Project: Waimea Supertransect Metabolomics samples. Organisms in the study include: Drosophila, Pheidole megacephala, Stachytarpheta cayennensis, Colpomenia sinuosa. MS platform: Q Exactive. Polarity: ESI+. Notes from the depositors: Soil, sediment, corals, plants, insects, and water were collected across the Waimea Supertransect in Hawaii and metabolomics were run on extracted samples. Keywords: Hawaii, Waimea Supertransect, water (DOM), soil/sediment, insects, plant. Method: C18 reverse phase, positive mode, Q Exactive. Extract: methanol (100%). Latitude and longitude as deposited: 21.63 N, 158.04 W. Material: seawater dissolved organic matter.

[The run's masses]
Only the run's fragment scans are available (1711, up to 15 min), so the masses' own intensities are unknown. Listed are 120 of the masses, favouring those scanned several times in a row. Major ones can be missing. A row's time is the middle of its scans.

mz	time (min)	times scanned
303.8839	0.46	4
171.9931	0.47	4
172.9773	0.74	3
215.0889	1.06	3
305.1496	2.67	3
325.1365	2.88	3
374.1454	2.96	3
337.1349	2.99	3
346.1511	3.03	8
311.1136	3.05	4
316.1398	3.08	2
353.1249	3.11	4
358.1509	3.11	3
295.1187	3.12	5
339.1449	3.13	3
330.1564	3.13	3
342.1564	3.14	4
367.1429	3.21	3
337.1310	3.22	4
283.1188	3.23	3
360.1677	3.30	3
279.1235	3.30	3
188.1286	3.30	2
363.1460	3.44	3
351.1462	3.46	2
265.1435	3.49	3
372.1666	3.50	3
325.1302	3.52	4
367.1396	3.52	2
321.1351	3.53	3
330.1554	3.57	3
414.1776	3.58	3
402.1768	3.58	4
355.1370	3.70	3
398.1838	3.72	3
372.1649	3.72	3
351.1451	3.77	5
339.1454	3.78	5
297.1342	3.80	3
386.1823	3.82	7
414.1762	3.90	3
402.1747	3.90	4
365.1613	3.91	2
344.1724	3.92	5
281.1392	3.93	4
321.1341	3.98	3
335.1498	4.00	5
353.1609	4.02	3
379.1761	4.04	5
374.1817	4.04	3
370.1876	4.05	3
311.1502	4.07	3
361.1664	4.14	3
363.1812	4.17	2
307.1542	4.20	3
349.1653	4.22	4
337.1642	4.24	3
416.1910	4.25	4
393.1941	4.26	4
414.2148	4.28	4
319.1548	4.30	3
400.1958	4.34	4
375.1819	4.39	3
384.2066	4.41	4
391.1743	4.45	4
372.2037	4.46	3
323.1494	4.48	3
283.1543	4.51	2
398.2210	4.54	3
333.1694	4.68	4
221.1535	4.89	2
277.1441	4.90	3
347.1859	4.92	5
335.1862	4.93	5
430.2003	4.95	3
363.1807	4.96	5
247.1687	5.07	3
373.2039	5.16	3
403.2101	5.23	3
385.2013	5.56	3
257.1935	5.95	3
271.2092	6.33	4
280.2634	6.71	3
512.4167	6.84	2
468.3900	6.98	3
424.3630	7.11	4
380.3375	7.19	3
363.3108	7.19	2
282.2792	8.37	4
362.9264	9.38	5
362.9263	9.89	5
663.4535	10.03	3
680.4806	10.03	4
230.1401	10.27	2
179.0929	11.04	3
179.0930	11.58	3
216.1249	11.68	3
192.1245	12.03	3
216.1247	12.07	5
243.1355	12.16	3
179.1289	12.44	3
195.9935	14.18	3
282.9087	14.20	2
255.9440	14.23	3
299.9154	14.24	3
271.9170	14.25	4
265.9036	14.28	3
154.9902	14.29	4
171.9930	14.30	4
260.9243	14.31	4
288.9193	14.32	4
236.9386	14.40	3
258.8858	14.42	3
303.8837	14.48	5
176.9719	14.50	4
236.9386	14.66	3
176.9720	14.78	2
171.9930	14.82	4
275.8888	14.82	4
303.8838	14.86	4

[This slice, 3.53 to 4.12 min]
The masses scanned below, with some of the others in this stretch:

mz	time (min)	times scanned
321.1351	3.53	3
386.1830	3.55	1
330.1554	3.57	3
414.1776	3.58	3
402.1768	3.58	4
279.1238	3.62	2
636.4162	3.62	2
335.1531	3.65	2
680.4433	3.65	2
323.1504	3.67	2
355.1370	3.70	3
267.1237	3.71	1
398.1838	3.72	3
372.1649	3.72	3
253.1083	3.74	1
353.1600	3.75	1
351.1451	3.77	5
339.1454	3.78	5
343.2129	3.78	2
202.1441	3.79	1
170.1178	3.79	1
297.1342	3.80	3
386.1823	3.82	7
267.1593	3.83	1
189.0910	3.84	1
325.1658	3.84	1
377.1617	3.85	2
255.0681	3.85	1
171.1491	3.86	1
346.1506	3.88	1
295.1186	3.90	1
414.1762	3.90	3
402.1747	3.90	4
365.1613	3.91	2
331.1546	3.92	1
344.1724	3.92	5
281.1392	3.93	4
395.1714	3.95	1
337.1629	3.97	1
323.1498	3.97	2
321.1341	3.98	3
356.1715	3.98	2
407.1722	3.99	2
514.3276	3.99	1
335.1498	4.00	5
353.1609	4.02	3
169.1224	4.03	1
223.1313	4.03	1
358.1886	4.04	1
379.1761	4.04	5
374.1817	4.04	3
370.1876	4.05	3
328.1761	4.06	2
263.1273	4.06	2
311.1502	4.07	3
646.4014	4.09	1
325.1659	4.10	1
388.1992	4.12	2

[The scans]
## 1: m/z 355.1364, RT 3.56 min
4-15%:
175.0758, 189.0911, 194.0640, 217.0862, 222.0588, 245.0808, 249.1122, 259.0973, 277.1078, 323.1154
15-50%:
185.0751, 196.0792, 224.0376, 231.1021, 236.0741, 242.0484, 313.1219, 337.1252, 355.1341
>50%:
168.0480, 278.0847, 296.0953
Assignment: Ion formula probably C17H23O8+. This scan alone may not settle the call. Much of the strong signal is not assigned to this ion.

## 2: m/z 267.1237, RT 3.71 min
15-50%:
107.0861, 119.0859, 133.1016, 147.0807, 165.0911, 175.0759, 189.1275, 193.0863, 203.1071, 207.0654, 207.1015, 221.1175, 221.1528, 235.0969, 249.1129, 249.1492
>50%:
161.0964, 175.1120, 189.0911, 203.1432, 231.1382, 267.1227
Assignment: Peaks explained: 189.0911 C12H13O2+, 175.1120 C12H15O+, 161.0964 C11H13O+. Ion C14H19O5+, likely [M+H]+ of C14H18O5; structure open.
Possible structures for C14H18O5 [M+H]+ (probability):
CC1C(=O)OC2C(=O)C3(CCC(=O)O3)C(C)CCC12: 0.17
something else: 0.83

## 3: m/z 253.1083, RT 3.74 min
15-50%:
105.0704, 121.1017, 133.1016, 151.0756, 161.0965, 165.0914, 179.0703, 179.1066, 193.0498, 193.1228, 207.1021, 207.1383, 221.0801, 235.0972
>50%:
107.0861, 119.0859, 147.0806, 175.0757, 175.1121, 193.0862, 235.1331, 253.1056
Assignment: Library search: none. No formula scored well. Fragments with one fitting formula: 133.1016 C10H13+, 121.1017 C9H13+, 119.0859 C9H11+, 107.0861 C8H11+, 105.0704 C8H9+.

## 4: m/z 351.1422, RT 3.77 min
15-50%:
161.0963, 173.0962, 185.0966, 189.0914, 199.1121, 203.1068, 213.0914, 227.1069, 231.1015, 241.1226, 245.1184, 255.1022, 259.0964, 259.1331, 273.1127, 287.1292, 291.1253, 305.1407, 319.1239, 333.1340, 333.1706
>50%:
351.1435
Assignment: Peaks explained: 333.1340 C18H21O6+, 273.1127 C16H17O4+. Ion C18H23O7+, likely [M+H]+ of C18H22O7; structure open.

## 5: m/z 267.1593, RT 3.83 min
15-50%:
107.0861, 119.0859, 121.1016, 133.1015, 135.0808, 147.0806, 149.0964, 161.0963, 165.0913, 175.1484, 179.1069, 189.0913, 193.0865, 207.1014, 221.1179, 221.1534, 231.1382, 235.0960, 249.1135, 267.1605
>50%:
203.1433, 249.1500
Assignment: Assigned ions: 249.1500 C15H21O3+, 231.1382 C15H19O2+, 203.1433 C14H19O+, 165.0913 C10H13O2+, 161.0963 C11H13O+, 121.1016 C9H13+. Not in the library, but it fragments like Damsin (C=C1C(=O)OC2C1CCC(C)C1CCC(=O)C12C) offset by +18.0106 = +H2O. That gives C15H23O4+. Treat the relationship as a lead only.

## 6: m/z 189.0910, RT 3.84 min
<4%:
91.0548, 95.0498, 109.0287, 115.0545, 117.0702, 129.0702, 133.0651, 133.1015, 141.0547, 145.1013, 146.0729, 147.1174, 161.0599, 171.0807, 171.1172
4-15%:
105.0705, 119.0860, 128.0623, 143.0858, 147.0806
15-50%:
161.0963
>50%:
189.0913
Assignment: Fragment formulas: 161.0963 C11H13O+, 147.0806 C10H11O+. Composition C12H13O2+; not identified further.

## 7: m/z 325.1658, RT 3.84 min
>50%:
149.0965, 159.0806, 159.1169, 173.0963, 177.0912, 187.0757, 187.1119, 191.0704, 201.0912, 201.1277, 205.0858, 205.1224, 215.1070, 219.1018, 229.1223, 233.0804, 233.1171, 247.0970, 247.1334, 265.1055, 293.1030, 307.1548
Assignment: Fragment formulas: 307.1548 C17H23O5+, 247.0970 C14H15O4+, 219.1018 C13H15O3+, 205.1224 C13H17O2+, 205.0858 C12H13O3+, 187.1119 C13H15O+. Composition C17H25O6+; not identified further.

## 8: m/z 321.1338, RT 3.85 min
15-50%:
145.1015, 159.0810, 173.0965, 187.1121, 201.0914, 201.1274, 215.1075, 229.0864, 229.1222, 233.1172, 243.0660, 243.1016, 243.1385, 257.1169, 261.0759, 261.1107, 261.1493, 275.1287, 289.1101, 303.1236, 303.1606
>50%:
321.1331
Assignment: Ion formula probably C17H21O6+. This scan alone may not settle the call.

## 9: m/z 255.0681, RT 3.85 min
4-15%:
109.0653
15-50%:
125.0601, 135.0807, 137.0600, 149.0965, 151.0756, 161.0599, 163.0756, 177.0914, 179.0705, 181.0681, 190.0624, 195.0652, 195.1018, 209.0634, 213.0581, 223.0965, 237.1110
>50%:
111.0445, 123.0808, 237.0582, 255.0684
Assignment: Fragment formulas: 237.0582 C12H13O3S+, 181.0681 C10H13OS+, 161.0599 C10H9O2+, 135.0807 C9H11O+, 123.0808 C8H11O+, 111.0445 C6H7O2+. Ion formula probably C12H15O4S+.

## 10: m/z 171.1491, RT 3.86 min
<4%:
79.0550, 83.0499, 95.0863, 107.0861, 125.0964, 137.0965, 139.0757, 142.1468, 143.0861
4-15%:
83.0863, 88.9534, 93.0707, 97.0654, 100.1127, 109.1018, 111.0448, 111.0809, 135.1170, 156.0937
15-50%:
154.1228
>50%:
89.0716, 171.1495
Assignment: Ion C9H19N2O+, likely [M+H]+ of C9H18N2O; structure open.
Possible structures for C9H18N2O [M+H]+ (probability):
2-amino-N-cyclohexylpropanamide, CC(N)C(=O)NC1CCCCC1: 0.09
3-amino-N-cyclohexylpropanamide, NCCC(=O)NC1CCCCC1: 0.05
3-(cyclohexylamino)propanamide, NC(=O)CCNC1CCCCC1: 0.04
something else: 0.82

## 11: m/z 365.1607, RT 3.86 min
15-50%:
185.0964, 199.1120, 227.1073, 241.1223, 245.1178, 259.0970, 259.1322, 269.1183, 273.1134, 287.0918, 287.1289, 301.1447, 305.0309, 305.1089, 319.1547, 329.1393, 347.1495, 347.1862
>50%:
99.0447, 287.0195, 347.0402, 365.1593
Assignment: Ion C19H25O7+, likely [M+H]+ of C19H24O7; structure open. This scan alone may not settle the call.
Possible structures for C19H24O7 [M+H]+ (probability):
Nagilactone B, CC(C)c1oc(=O)cc2c1C(O)C1OC(=O)C3(C)CC(O)C(O)C2(C)C13: 0.23
abyssomicin 4, CC1CCC(=O)C2=C3OC4(C)C(C)CC3(OC2=O)C(C(O)CC1=O)C4O: 0.04
CC1CC(=O)OC1C(C)(O)C=CC1=CC2=CC(=O)C(C)(O)C(O)C2CO1: 0.03
something else: 0.70

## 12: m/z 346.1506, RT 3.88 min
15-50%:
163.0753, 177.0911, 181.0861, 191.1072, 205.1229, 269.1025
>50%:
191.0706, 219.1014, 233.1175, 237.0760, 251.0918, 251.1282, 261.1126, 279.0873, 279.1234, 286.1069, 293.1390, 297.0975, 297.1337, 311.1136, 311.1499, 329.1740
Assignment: Likely metal adduct ion.

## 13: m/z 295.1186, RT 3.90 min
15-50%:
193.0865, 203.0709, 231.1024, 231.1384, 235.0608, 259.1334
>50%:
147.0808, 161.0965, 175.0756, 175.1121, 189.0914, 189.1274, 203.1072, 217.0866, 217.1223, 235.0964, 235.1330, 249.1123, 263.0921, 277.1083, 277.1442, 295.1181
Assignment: Fragment formulas: 235.0964 C13H15O4+, 217.1223 C14H17O2+, 217.0866 C13H13O3+, 189.0914 C12H13O2+, 175.1121 C12H15O+, 175.0756 C11H11O2+. Composition C15H19O6+; not identified further.

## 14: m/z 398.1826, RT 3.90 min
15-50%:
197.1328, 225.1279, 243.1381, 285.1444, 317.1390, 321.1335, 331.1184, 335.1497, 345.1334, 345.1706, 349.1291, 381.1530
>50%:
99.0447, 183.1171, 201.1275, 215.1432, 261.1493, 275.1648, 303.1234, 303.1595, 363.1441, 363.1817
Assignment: Peaks explained: 363.1441 C19H23O7+, 215.1432 C15H19O+, 201.1275 C14H17O+, 183.1171 C14H15+. Composition C19H28NO8+; not identified further.

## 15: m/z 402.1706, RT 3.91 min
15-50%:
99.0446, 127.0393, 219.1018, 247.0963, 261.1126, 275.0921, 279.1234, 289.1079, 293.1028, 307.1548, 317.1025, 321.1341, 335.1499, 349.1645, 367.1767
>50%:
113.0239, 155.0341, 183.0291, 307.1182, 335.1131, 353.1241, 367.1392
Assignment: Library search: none. No formula scored well. Fragments with one fitting formula: 113.0239 C5H5O3+.

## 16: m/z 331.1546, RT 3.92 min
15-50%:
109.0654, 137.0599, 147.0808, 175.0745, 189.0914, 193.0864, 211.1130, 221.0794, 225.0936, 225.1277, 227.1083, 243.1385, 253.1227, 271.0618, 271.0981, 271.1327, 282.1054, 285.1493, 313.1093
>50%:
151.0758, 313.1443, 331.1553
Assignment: Assigned product ions: 313.1443 C19H21O4+, 151.0758 C9H11O2+, 137.0599 C8H9O2+. Composition C19H23O5+; not identified further.

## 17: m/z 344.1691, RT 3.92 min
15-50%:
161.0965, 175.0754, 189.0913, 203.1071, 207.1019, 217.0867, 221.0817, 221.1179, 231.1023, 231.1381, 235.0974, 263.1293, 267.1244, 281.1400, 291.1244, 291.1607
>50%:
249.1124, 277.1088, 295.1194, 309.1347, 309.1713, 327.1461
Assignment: Peaks explained: 309.1347 C16H21O6+, 249.1124 C14H17O4+. Ion C16H26NO7+, likely [M+NH4]+ of C16H22O7; structure open.

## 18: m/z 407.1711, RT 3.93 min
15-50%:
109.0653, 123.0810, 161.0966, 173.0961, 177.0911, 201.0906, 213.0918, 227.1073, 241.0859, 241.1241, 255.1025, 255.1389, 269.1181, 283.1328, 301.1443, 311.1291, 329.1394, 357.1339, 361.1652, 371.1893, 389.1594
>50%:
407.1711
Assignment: Assigned product ions: 389.1594 C21H25O7+, 329.1394 C19H21O5+, 311.1291 C19H19O4+, 227.1073 C15H15O2+. Ion C21H27O8+, likely [M+H]+ of C21H26O8; structure open.
Possible structures for C21H26O8 [M+H]+ (probability):
Ailantinol A, COC(=O)C(C)C1CC(=O)OC2CC3C(C)=CC(=O)C(O)C3(C)C3C(=O)OCC213: 0.26
C=C1C(O)C2(O)OCC34C(CC5C(C)=CC(=O)C(O)C5(C)C23)OC(=O)C(OC)C14: 0.05
something else: 0.69

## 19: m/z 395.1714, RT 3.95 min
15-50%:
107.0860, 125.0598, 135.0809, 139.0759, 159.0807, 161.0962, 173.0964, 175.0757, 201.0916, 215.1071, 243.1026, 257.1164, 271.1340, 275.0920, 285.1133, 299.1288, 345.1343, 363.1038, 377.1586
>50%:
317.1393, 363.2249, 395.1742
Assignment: Peaks explained: 345.1343 C19H21O6+, 317.1393 C18H21O5+, 299.1288 C18H19O4+, 285.1133 C17H17O4+, 271.1340 C17H19O3+, 243.1026 C15H15O3+. Ion formula probably C20H27O8+.

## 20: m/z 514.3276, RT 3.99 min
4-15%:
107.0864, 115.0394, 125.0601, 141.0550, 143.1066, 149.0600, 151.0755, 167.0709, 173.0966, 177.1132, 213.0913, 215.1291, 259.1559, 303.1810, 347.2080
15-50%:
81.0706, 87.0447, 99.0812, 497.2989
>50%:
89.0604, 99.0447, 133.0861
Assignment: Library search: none. No formula scored well. Fragments with one fitting formula: 115.0394 C5H7O3+, 99.0812 C6H11O+, 89.0604 C4H9O2+, 87.0447 C4H7O2+, 81.0706 C6H9+.

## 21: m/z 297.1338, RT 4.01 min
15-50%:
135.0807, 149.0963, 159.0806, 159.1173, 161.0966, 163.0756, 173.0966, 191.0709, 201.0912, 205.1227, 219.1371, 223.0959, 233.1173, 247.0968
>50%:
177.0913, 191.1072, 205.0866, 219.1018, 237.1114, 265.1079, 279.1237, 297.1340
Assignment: Fragment formulas: 219.1018 C13H15O3+, 205.0866 C12H13O3+, 191.1072 C12H15O2+, 177.0913 C11H13O2+. Ion C15H21O6+, likely [M+H]+ of C15H20O6; structure open.

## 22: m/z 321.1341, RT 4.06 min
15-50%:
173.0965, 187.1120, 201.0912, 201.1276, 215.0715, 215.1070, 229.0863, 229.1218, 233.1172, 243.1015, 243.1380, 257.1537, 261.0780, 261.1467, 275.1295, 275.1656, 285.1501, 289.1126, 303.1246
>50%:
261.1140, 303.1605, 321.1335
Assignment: Ion C17H21O6+, likely [M+H]+ of C17H20O6; structure open. This scan alone may not settle the call.

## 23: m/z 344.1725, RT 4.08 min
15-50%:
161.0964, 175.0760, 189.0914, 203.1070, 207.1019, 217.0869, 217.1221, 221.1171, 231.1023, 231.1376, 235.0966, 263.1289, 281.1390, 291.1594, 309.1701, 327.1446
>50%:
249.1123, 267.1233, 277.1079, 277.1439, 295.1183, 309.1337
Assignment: Probably not a sample metabolite as such: calcium adduct ion, CaC13H31NO5Na+.

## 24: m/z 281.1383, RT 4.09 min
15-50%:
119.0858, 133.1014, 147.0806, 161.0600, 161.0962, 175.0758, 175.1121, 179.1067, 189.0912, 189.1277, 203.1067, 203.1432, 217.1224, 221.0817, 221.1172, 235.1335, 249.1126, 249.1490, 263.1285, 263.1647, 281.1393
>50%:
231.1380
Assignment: Composition C15H21O5+; not identified further.

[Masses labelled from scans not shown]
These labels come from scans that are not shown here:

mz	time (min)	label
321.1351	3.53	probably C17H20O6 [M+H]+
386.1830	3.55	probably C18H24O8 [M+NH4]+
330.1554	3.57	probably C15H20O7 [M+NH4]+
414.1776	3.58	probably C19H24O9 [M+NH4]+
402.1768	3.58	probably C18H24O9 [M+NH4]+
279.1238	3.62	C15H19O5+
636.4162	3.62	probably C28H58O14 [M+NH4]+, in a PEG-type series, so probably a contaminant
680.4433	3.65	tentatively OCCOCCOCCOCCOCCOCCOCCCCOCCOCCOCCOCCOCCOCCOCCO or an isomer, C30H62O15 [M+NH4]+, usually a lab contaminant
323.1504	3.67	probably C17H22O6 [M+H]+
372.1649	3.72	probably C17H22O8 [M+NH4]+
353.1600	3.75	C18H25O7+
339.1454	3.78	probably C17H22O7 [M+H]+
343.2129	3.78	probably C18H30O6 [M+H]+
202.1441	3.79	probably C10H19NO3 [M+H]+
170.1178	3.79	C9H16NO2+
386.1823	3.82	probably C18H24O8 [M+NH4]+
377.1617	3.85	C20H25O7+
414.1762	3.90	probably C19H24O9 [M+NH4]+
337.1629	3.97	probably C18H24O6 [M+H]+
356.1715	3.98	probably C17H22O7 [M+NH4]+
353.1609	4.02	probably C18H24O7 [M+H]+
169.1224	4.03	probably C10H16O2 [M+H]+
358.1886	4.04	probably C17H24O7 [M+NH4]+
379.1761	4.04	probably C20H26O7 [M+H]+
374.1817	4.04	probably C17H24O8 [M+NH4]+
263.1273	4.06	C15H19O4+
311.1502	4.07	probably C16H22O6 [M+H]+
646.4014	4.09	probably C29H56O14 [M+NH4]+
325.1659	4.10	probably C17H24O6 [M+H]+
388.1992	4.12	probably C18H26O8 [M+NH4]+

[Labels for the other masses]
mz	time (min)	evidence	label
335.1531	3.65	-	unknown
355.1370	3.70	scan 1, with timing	probably [M+H]+ of the molecule that gives 372.1649 (C17H22O8)
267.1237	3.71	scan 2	probably C14H18O5 [M+H]+
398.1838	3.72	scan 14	C19H28NO8+
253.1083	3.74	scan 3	unknown
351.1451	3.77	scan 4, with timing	probably [M+H-H2O]+ of the molecule that gives 386.1823 (C18H24O8)
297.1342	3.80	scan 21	probably C15H20O6 [M+H]+
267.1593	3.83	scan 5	C15H23O4+
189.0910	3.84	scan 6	C12H13O2+
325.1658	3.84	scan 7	C17H25O6+
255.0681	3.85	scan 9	tentatively C12H15O4S+
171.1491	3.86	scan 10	probably C9H18N2O [M+H]+
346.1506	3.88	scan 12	probably a metal adduct ion
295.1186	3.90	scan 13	C15H19O6+
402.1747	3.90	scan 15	unknown
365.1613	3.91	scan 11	probably C19H24O7 [M+H]+
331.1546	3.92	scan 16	C19H23O5+
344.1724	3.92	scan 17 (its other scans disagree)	probably C16H22O7 [M+NH4]+
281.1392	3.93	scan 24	C15H21O5+
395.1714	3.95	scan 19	tentatively C20H27O8+
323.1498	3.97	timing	probably [M+H-H2O]+ of the molecule that gives 358.1886 (C17H24O7)
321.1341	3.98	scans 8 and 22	probably C17H20O6 [M+H]+
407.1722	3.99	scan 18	probably C21H26O8 [M+H]+
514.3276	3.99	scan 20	unknown
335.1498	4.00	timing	probably [M+H-H2O]+ of the molecule that gives 353.1609 (C18H24O7)
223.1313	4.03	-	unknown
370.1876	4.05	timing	probably [M+NH4]+ of the molecule that gives 353.1609 (C18H24O7)
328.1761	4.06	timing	probably [M+NH4]+ of the molecule that gives 311.1502 (C16H22O6)

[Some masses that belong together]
- At 3.72 min, 2 masses probably come from one molecule, C17H22O8: 372.1649 [M+NH4]+ and 355.1370 [M+H]+.
- At 3.82 min, 2 masses probably come from one molecule, C18H24O8: 386.1823 [M+NH4]+ and 351.1451 [M+H-H2O]+.
- At 4.02 min, 3 masses probably come from one molecule, C18H24O7: 353.1609 [M+H]+, 370.1876 [M+NH4]+ and 335.1498 [M+H-H2O]+.
- At 4.04 min, 2 masses probably come from one molecule, C17H24O7: 358.1886 [M+NH4]+ and 323.1498 [M+H-H2O]+.
- At 4.07 min, 2 masses probably come from one molecule, C16H22O6: 311.1502 [M+H]+ and 328.1761 [M+NH4]+.